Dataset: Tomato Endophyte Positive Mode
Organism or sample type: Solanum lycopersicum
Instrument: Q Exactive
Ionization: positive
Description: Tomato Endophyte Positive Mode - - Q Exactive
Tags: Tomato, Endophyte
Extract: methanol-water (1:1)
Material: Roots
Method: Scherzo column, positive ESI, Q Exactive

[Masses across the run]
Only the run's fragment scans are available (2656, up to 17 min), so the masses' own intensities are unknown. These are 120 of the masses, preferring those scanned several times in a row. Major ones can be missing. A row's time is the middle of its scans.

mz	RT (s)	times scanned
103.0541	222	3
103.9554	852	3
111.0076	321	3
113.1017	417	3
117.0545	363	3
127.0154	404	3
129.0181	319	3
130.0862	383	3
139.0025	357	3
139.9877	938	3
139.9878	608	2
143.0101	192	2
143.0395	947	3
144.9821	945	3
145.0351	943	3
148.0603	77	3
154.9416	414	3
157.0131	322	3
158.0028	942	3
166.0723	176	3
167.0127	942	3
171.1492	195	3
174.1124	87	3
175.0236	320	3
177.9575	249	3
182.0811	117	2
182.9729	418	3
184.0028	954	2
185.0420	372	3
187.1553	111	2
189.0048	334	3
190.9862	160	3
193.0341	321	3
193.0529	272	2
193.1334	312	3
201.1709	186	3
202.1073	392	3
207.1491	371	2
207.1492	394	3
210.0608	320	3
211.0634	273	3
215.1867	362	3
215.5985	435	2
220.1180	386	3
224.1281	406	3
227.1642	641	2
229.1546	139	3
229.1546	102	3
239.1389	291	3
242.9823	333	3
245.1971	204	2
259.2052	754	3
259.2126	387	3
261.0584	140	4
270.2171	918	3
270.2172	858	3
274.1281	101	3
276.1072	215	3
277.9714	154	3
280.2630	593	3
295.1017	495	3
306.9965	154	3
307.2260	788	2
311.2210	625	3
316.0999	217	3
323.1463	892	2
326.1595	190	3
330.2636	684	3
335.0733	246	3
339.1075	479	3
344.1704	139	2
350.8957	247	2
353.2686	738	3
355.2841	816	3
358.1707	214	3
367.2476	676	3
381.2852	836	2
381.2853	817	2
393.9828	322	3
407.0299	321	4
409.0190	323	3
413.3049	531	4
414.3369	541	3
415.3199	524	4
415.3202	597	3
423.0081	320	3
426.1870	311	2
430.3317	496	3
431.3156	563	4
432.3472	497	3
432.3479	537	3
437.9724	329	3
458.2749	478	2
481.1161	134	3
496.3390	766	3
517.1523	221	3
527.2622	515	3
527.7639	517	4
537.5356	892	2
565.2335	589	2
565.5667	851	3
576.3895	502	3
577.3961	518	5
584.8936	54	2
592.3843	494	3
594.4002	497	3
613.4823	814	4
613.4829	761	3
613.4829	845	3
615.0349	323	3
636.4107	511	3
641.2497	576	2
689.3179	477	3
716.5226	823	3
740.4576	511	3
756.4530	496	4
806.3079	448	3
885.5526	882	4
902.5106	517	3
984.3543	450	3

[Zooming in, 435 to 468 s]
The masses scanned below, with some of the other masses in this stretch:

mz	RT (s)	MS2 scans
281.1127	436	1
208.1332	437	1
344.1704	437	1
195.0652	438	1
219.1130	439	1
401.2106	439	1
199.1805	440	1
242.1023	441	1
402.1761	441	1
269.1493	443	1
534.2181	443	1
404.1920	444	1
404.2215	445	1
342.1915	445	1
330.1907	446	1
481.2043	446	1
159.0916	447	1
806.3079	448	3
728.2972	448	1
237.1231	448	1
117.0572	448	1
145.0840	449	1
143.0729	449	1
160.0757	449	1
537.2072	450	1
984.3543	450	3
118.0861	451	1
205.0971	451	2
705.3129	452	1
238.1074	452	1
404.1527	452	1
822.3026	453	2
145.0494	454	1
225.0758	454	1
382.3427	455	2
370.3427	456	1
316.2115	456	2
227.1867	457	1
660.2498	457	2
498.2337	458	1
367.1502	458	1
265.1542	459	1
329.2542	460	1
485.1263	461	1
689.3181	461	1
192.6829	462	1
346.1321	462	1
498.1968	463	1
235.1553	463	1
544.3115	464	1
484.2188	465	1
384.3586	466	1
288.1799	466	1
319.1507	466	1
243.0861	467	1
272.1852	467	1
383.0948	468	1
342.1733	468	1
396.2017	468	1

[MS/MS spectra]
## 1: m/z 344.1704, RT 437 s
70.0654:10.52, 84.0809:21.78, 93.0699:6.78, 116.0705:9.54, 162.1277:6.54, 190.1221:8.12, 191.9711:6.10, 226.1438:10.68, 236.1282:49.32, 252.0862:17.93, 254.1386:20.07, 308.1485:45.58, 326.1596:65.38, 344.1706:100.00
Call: The ion is C16H26NO7+. Estimated probability 0.93.
Fragment ions:
70.0654 C4H8N+
84.0809 C5H10N+
93.0699 C7H9+
116.0705 C5H10NO2+
162.1277 C11H16N+ (loss of C5H10O7)
190.1221 C12H16NO+ (loss of C4H10O6)
226.1438 C12H20NO3+ (loss of C4H6O4)
236.1282 C13H18NO3+ (loss of C3H8O4)
254.1386 C13H20NO4+ (loss of C3H6O3)
308.1485 C16H22NO5+ (loss of 2 H2O)
326.1596 C16H24NO6+ (loss of H2O)
344.1706 C16H26NO7+ (precursor)

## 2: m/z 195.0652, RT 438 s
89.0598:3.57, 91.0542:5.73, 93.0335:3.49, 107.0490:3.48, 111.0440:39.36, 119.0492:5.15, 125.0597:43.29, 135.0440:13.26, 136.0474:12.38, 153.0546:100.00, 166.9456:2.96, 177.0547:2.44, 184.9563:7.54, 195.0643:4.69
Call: The ion is C10H11O4+. Estimated probability 1.00.
Fragment ions:
91.0542 C7H7+ (loss of C3H4O4)
111.0440 C6H7O2+ (loss of C4H4O2)
119.0492 C8H7O+ (loss of C2H4O3)
125.0597 C7H9O2+ (loss of C3H2O2)
135.0440 C8H7O2+ (loss of C2H4O2)
153.0546 C8H9O3+ (loss of C2H2O)
195.0643 C10H11O4+ (precursor)

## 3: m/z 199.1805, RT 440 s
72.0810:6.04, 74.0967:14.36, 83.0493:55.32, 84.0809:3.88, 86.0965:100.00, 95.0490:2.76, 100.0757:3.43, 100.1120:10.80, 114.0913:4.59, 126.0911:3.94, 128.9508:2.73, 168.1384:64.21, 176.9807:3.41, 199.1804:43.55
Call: Likely formula C11H22N2O ([M+H]+, ion C11H23N2O+). Estimated probability 0.84.
Fragment ions:
72.0810 C4H10N+ (loss of C7H13NO)
74.0967 C4H12N+ (loss of C7H11NO)
83.0493 C5H7O+ (loss of C6H16N2)
86.0965 C5H12N+ (loss of C6H11NO)
100.1120 C6H14N+ (loss of C5H9NO)
114.0913 C6H12NO+ (loss of C5H11N)
168.1384 C10H18NO+ (loss of CH5N)
199.1804 C11H23N2O+ (precursor)

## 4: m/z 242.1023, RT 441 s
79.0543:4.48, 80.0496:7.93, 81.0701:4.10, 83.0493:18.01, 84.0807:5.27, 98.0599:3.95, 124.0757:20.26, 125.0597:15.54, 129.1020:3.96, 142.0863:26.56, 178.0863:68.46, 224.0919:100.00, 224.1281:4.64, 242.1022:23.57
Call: Likely formula C11H15NO5 ([M+H]+, ion C11H16NO5+). Estimated probability 0.98.
Structure candidates for C11H15NO5 [M+H]+, most likely first:
CC(C)C(NC=C1C(=O)CCOC1=O)C(=O)O (0.16)
CC(C)C(NC(=O)c1ccc(CO)o1)C(=O)O (in silico) (0.04)
not listed (0.80)
Fragment ions:
79.0543 C6H7+ (loss of C5H9NO5)
80.0496 C5H6N+ (loss of C6H10O5)
81.0701 C6H9+ (loss of C5H7NO5)
83.0493 C5H7O+ (loss of C6H9NO4)
84.0807 C5H10N+ (loss of C6H6O5)
124.0757 C7H10NO+ (loss of C4H6O4)
125.0597 C7H9O2+ (loss of C4H7NO3)
142.0863 C7H12NO2+ (loss of C4H4O3)
178.0863 C10H12NO2+ (loss of CH2O2 + H2O)
224.0919 C11H14NO4+ (loss of H2O)
242.1022 C11H16NO5+ (precursor)

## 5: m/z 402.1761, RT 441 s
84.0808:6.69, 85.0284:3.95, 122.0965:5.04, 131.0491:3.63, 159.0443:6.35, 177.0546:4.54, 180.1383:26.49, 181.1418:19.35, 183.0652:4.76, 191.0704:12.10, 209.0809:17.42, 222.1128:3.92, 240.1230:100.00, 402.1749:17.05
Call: Losses from the precursor: C6H10O5 to 240.1230. Tentative formulas, best first: C18H28NO9+, score 0.74. Under C18H28NO9+: fragment formulas: 240.1230 C12H18NO4+, 209.0809 C11H13O4+, 191.0704 C11H11O3+, 183.0652 C9H11O4+, 180.1383 C11H18NO+, 177.0546 C10H9O3+, 159.0443 C10H7O2+.

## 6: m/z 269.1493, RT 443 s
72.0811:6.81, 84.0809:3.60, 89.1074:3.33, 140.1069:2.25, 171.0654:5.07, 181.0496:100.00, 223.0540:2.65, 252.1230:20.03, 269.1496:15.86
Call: Likely formula C13H20N2O4 ([M+H]+, ion C13H21N2O4+). Estimated probability 0.96. Likely class: Benzene and substituted derivatives.
Structure candidates for C13H20N2O4 [M+H]+, most likely first:
COc1cc(C(=O)NCCCCN)cc(OC)c1O (in silico) (0.21)
not listed (0.79)
Fragment ions:
72.0811 C4H10N+ (loss of C9H11NO4)
171.0654 C8H11O4+ (loss of C5H10N2)
181.0496 C9H9O4+ (loss of C4H12N2)
252.1230 C13H18NO4+ (loss of NH3)
269.1496 C13H21N2O4+ (precursor)

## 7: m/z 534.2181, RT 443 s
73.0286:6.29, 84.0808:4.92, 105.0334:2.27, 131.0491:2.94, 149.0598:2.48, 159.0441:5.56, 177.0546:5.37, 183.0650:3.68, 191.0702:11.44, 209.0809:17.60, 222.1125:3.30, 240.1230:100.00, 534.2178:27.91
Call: Precursor ion composition C23H36NO13+; no structure assigned.
Fragment ions:
73.0286 C3H5O2+
159.0441 C10H7O2+
177.0546 C10H9O3+
191.0702 C11H11O3+
209.0809 C11H13O4+
240.1230 C12H18NO4+
534.2178 C23H36NO13+ (precursor)

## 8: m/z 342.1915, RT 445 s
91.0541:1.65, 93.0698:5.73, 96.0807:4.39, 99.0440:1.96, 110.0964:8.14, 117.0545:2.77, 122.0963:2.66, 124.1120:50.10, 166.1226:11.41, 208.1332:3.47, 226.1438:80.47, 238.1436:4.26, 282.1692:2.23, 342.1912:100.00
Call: Tentative formulas, best first: C17H28NO6+, score 0.83. Under C17H28NO6+: assigned product ions: 238.1436 C13H20NO3+, 226.1438 C12H20NO3+, 208.1332 C12H18NO2+, 166.1226 C10H16NO+, 93.0698 C7H9+.

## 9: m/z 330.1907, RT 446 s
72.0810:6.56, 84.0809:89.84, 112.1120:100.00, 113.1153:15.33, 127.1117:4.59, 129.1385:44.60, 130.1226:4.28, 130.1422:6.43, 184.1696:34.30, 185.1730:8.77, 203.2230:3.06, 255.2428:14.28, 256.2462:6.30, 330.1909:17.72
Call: The ion is C16H28NO6+. Estimated probability 0.92.
Fragment ions:
72.0810 C4H10N+
84.0809 C5H10N+
112.1120 C7H14N+
127.1117 C8H15O+
130.1226 C7H16NO+
184.1696 C11H22NO+ (loss of C5H6O5)
330.1909 C16H28NO6+ (precursor)

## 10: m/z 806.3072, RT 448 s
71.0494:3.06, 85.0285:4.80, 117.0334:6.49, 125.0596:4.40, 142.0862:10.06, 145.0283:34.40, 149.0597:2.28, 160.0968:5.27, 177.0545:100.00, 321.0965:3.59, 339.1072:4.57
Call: Tentative composition C35H52NO20+. Estimated probability 0.77.
Fragment ions:
85.0285 C4H5O2+
117.0334 C8H5O+
125.0596 C7H9O2+
142.0862 C7H12NO2+
145.0283 C9H5O2+
160.0968 C7H14NO3+
177.0545 C10H9O3+
339.1072 C16H19O8+

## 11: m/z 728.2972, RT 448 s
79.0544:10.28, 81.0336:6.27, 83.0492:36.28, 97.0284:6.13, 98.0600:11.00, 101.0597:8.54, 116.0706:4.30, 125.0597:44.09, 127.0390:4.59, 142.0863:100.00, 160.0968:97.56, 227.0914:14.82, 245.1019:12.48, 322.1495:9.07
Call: Level 4: C30H50NO19+.
Fragment ions:
79.0544 C6H7+
81.0336 C5H5O+
83.0492 C5H7O+
97.0284 C5H5O2+
101.0597 C5H9O2+
125.0597 C7H9O2+
127.0390 C6H7O3+
160.0968 C7H14NO3+
227.0914 C11H15O5+
245.1019 C11H17O6+
322.1495 C13H24NO8+

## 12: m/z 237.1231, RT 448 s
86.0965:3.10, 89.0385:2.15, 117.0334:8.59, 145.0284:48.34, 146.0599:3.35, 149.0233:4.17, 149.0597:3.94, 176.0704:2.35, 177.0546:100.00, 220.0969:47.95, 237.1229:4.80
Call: Likely formula C12H16N2O3 ([M+H]+, ion C12H17N2O3+). Estimated probability 0.98. Likely class: Cinnamic acids and derivatives.
Structure candidates for C12H16N2O3 [M+H]+, most likely first:
COc1cc(C=CC(=O)NCCN)ccc1O (in silico) (0.18)
not listed (0.82)
Fragment ions:
117.0334 C8H5O+ (loss of C4H12N2O2)
145.0284 C9H5O2+
149.0233 C8H5O3+ (loss of C4H12N2)
177.0546 C10H9O3+ (loss of C2H8N2)
220.0969 C12H14NO3+ (loss of NH3)
237.1229 C12H17N2O3+ (precursor)

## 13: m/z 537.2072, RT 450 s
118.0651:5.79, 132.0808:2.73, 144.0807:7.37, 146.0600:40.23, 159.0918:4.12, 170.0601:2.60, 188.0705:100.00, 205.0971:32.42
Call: Small ions: 144.0807 C10H10N+, 118.0651 C8H8N+. Tentative formulas, best first: C25H33N2O11+, score 0.36.

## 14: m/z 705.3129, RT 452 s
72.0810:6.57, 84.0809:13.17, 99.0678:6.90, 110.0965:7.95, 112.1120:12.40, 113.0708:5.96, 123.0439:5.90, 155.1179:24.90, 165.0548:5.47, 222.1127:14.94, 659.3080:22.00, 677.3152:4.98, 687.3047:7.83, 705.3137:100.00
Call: Losses from the precursor: H2O to 687.3047, CH2O2 to 659.3080. Small ions: 155.1179 C8H15N2O+, 113.0708 C5H9N2O+, 112.1120 C7H14N+, 110.0965 C7H12N+, 84.0809 C5H10N+, 72.0810 C4H10N+. Tentative formulas, best first: C37H45N4O10+, score 0.28.

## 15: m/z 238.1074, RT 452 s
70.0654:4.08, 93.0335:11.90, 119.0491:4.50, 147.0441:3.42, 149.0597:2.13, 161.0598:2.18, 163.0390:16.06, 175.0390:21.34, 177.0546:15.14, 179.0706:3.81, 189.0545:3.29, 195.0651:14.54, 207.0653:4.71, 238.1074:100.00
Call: Likely formula C12H15NO4 ([M+H]+, ion C12H16NO4+). Estimated probability 0.84.
Fragment ions:
70.0654 C4H8N+ (loss of C8H8O4)
93.0335 C6H5O+ (loss of C6H11NO3)
119.0491 C8H7O+ (loss of C4H9NO3)
147.0441 C9H7O2+ (loss of C3H9NO2)
149.0597 C9H9O2+ (loss of C3H7NO2)
161.0598 C10H9O2+ (loss of C2H7NO2)
163.0390 C9H7O3+ (loss of C3H9NO)
175.0390 C10H7O3+
177.0546 C10H9O3+ (loss of C2H7NO)
179.0706 C10H11O3+ (loss of C2H5NO)
189.0545 C11H9O3+
195.0651 C10H11O4+ (loss of C2H5N)
207.0653 C11H11O4+ (loss of CH5N)
238.1074 C12H16NO4+ (precursor)

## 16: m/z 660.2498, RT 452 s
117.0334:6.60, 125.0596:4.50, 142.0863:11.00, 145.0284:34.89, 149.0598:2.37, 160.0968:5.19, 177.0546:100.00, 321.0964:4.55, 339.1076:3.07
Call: Tentative composition C29H42NO16+. Estimated probability 0.84.
Fragment ions:
117.0334 C8H5O+
125.0596 C7H9O2+
142.0863 C7H12NO2+
145.0284 C9H5O2+
160.0968 C7H14NO3+
177.0546 C10H9O3+
321.0964 C16H17O7+

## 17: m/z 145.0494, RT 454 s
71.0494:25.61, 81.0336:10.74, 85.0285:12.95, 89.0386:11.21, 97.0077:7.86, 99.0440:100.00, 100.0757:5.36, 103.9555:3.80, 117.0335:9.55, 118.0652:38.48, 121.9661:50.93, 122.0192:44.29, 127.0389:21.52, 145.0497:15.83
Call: The ion is C6H9O4+. This scan alone may not settle the call. Estimated probability 0.98.
Fragment ions:
71.0494 C4H7O+ (loss of C2H2O3)
81.0336 C5H5O+ (loss of CH2O2 + H2O)
85.0285 C4H5O2+ (loss of C2H4O2)
99.0440 C5H7O2+ (loss of CH2O2)
127.0389 C6H7O3+ (loss of H2O)
145.0497 C6H9O4+ (precursor)

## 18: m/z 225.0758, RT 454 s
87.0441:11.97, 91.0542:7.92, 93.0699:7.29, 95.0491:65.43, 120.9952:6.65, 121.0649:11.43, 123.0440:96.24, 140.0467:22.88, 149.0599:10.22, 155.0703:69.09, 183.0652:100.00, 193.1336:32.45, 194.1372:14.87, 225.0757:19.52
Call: Likely formula C11H12O5 ([M+H]+, ion C11H13O5+). Estimated probability 0.87.
Structure candidates for C11H12O5 [M+H]+, most likely first:
COc1cc(C=O)cc(OC)c1OC(C)=O (0.45)
not listed (0.55)
Fragment ions:
87.0441 C4H7O2+ (loss of C7H6O3)
91.0542 C7H7+ (loss of C4H6O5)
93.0699 C7H9+ (loss of C4H4O5)
95.0491 C6H7O+ (loss of C5H6O4)
121.0649 C8H9O+ (loss of C3H4O4)
123.0440 C7H7O2+ (loss of C4H6O3)
140.0467 C7H8O3+•
149.0599 C9H9O2+ (loss of C2H4O3)
155.0703 C8H11O3+ (loss of C3H2O2)
183.0652 C9H11O4+ (loss of C2H2O)
225.0757 C11H13O5+ (precursor)

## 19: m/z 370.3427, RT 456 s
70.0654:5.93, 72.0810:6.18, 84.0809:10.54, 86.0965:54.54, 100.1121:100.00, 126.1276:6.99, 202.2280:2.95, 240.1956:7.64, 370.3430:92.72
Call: Likely formula C21H43N3O2 ([M+H]+, ion C21H44N3O2+). Estimated probability 0.84. Likely class: Fatty Acyls.
Fragment ions:
70.0654 C4H8N+
72.0810 C4H10N+
84.0809 C5H10N+
86.0965 C5H12N+
100.1121 C6H14N+
126.1276 C8H16N+
240.1956 C14H26NO2+ (loss of C7H18N2)
370.3430 C21H44N3O2+ (precursor)

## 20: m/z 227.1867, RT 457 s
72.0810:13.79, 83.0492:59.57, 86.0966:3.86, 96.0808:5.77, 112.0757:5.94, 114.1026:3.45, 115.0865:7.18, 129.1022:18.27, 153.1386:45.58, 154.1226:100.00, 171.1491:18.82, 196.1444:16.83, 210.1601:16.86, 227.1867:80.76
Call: Likely formula C11H22N4O ([M+H]+, ion C11H23N4O+). Estimated probability 0.90.
Structure candidates for C11H22N4O [M+H]+, most likely first:
CC=C(C)C(=O)NCCCCNC(=N)NC (in silico) (0.07)
CNC(=N)NCCCCNC(=O)C=C(C)C (in silico) (0.05)
not listed (0.88)
Fragment ions:
72.0810 C4H10N+ (loss of C7H13N3O)
83.0492 C5H7O+ (loss of C6H16N4)
96.0808 C6H10N+ (loss of C5H13N3O)
112.0757 C6H10NO+ (loss of C5H13N3)
115.0865 C5H11N2O+ (loss of C6H12N2)
129.1022 C6H13N2O+ (loss of C5H10N2)
153.1386 C9H17N2+ (loss of C2H6N2O)
154.1226 C9H16NO+ (loss of C2H7N3)
171.1491 C9H19N2O+ (loss of C2H4N2)
196.1444 C10H18N3O+ (loss of CH5N)
210.1601 C11H20N3O+ (loss of NH3)
227.1867 C11H23N4O+ (precursor)

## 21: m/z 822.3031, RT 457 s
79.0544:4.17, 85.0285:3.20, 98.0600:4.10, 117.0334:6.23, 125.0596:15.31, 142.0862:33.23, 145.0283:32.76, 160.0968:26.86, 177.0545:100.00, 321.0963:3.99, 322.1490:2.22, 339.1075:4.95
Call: Small ions: 160.0968 C7H14NO3+, 142.0862 C7H12NO2+.

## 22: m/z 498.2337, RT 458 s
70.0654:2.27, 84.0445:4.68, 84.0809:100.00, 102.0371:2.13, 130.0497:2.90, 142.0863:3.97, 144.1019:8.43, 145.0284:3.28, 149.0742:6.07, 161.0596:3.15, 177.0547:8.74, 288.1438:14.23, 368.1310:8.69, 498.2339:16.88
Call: Small ions: 144.1019 C7H14NO2+, 84.0809 C5H10N+.

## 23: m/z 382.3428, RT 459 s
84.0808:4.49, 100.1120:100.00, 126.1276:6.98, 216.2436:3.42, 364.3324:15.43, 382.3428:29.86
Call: Likely formula C22H43N3O2 ([M+H]+, ion C22H44N3O2+). Estimated probability 0.82.
Fragment ions:
84.0808 C5H10N+
100.1120 C6H14N+
126.1276 C8H16N+
364.3324 C22H42N3O+ (loss of H2O)
382.3428 C22H44N3O2+ (precursor)

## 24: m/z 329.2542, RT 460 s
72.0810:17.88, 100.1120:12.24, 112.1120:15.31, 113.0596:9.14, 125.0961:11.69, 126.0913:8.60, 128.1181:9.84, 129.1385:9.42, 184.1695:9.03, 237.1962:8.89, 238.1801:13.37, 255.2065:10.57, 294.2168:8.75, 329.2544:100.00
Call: Tentative composition C16H33N4O3+. Estimated probability 0.89.
Fragment ions:
72.0810 C4H10N+
100.1120 C6H14N+
112.1120 C7H14N+
113.0596 C6H9O2+
125.0961 C8H13O+
126.0913 C7H12NO+
128.1181 C6H14N3+
129.1385 C7H17N2+
184.1695 C11H22NO+ (loss of C5H11N3O2)
237.1962 C14H25N2O+ (loss of C2H8N2O2)
238.1801 C14H24NO2+ (loss of C2H9N3O)
255.2065 C14H27N2O2+ (loss of C2H6N2O)
294.2168 C16H28N3O2+ (loss of H2O + NH3)
329.2544 C16H33N4O3+ (precursor)

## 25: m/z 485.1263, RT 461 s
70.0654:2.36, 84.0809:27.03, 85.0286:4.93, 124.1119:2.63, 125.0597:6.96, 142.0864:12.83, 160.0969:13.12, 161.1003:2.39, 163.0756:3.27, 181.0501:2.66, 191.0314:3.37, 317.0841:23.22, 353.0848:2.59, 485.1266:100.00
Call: Small ions: 160.0969 C7H14NO3+, 142.0864 C7H12NO2+, 125.0597 C7H9O2+, 124.1119 C8H14N+, 85.0286 C4H5O2+, 84.0809 C5H10N+, 70.0654 C4H8N+.

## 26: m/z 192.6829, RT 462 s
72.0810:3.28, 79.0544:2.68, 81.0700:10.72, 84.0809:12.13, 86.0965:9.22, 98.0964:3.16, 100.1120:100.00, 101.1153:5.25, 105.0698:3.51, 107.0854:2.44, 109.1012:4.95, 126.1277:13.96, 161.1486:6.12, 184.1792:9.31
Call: Unassigned.

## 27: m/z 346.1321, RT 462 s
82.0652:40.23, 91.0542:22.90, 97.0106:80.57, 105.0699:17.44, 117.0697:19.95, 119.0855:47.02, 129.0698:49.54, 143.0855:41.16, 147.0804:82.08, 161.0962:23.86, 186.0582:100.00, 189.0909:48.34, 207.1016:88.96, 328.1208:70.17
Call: Likely formula C15H23NO6S ([M+H]+, ion C15H24NO6S+). Estimated probability 0.94.
Fragment ions:
82.0652 C5H8N+
91.0542 C7H7+
97.0106 C5H5S+
105.0699 C8H9+
117.0697 C9H9+
119.0855 C9H11+
129.0698 C10H9+
143.0855 C11H11+
147.0804 C10H11O+ (loss of C5H13NO5S)
161.0962 C11H13O+ (loss of C4H11NO5S)
186.0582 C8H12NO2S+ (loss of C7H12O4)
189.0909 C12H13O2+
207.1016 C12H15O3+ (loss of C3H9NO3S)
328.1208 C15H22NO5S+ (loss of H2O)

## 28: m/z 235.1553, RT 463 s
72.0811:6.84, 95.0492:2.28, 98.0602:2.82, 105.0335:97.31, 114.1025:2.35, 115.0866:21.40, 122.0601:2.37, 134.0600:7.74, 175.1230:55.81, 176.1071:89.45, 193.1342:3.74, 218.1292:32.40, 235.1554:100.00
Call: Likely benzoylagmatine, N=C(N)NCCCCNC(=O)c1ccccc1 (C12H18N4O, [M+H]+). Estimated probability 0.74.
Structure candidates for C12H18N4O [M+H]+, most likely first:
benzoylagmatine, N=C(N)NCCCCNC(=O)c1ccccc1 (0.74)
not listed (0.26)
Fragment ions:
72.0811 C4H10N+ (loss of C8H9N3O)
105.0335 C7H5O+ benzoyl
115.0866 C5H11N2O+ (loss of C7H8N2)
134.0600 C8H8NO+ from *CNC(=O)c1ccccc1
175.1230 C11H15N2+ (loss of CH4N2O)
176.1071 C11H14NO+ from *CCCCNC(=O)c1ccccc1
218.1292 C12H16N3O+ (loss of NH3)
235.1554 C12H19N4O+ (precursor)

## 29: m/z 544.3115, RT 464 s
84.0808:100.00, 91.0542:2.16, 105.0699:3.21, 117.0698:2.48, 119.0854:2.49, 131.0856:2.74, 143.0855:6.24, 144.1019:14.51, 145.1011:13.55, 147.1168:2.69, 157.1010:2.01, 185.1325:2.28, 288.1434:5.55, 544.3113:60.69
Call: Tentative formulas, best first: C27H46NO10+, score 0.80. Under C27H46NO10+: fragments: 288.1434 C13H22NO6+, 145.1011 C11H13+, 143.0855 C11H11+.

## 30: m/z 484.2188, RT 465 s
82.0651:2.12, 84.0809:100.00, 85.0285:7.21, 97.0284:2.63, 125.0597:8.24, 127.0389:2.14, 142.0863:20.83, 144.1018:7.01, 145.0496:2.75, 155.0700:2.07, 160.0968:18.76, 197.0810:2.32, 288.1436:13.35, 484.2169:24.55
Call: Small ions: 160.0968 C7H14NO3+, 142.0863 C7H12NO2+, 125.0597 C7H9O2+, 85.0285 C4H5O2+, 84.0809 C5H10N+. Tentative formulas, best first: C23H34NO10+, score 0.47; C24H38NO5S2+, score 0.09.

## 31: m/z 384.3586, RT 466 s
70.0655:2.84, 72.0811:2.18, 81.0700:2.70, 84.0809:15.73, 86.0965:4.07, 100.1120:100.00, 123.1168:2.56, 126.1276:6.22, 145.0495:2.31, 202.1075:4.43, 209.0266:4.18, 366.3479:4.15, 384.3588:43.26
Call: Tentative formulas, best first: C22H46N3O2+, score 0.88. Top candidate: [M+H]+ of C22H45N3O2. Under C22H46N3O2+: fragment formulas: 366.3479 C22H44N3O+, 126.1276 C8H16N+, 100.1120 C6H14N+, 86.0965 C5H12N+, 84.0809 C5H10N+.

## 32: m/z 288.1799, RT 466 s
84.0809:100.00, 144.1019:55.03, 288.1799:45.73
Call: Likely formula C14H25NO5 ([M+H]+, ion C14H26NO5+). Estimated probability 0.82.
Fragment ions:
84.0809 C5H10N+
144.1019 C7H14NO2+ (loss of C7H12O3)
288.1799 C14H26NO5+ (precursor)

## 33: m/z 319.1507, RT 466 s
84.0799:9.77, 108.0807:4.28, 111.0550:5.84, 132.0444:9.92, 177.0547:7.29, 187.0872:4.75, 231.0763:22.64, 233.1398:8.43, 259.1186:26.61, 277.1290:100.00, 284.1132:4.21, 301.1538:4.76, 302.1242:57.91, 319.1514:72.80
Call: Tentative composition C13H23N2O7+. This spectrum alone may not be enough to confirm it. Estimated probability 0.54.
Fragment ions:
84.0799 C5H10N+
108.0807 C7H10N+
111.0550 C5H7N2O+
132.0444 C8H6NO+
177.0547 C10H9O3+
187.0872 C11H11N2O+
231.0763 C12H11N2O3+
259.1186 C12H19O6+ (loss of CH4N2O)
277.1290 C12H21O7+ (loss of CH2N2)
284.1132 C13H18NO6+ (loss of H2O + NH3)
302.1242 C13H20NO7+ (loss of NH3)
319.1514 C13H23N2O7+ (precursor)

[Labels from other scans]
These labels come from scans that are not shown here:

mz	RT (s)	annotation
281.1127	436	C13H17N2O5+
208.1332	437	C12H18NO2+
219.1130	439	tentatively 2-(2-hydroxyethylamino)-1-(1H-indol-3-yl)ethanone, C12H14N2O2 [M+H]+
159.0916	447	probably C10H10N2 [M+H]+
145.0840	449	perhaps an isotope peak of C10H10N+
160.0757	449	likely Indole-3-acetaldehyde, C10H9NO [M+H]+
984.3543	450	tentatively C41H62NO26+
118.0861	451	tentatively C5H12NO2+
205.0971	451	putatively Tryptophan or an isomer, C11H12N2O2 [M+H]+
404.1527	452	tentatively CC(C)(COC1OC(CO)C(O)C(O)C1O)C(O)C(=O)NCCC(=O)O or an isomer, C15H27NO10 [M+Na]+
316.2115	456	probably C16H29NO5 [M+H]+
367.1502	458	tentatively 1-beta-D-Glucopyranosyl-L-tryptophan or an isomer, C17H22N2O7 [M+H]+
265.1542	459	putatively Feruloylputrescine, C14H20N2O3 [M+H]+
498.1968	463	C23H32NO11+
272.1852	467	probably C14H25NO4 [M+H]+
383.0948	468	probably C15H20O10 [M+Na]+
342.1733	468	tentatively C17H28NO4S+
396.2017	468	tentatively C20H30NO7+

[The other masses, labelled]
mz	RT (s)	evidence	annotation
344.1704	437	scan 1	C16H26NO7+
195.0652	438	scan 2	C10H11O4+
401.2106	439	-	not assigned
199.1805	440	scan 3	probably C11H22N2O [M+H]+
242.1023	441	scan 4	probably C11H15NO5 [M+H]+
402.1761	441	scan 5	not assigned
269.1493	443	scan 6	probably C13H20N2O4 [M+H]+
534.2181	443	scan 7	C23H36NO13+
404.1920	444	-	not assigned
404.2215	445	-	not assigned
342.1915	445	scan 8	not assigned
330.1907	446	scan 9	C16H28NO6+
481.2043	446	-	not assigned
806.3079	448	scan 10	tentatively C35H52NO20+
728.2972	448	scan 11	C30H50NO19+
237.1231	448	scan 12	probably C12H16N2O3 [M+H]+
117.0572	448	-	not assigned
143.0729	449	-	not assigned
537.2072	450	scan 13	not assigned
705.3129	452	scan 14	not assigned
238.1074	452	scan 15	probably C12H15NO4 [M+H]+
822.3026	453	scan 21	not assigned
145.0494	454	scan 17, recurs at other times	probably C6H9O4+ (perhaps background, or a peak's tail)
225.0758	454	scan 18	probably C11H12O5 [M+H]+
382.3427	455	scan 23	probably C22H43N3O2 [M+H]+
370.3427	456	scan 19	probably C21H43N3O2 [M+H]+
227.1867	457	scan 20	probably C11H22N4O [M+H]+
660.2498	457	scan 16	tentatively C29H42NO16+
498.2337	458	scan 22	not assigned
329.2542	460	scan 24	tentatively C16H33N4O3+
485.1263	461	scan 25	not assigned
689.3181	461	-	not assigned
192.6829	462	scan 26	not assigned
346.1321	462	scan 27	probably C15H23NO6S [M+H]+
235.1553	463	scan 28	likely benzoylagmatine, C12H18N4O [M+H]+
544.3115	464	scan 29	not assigned
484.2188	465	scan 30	not assigned
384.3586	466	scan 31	not assigned
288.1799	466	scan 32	probably C14H25NO5 [M+H]+
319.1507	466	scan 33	tentatively C13H23N2O7+
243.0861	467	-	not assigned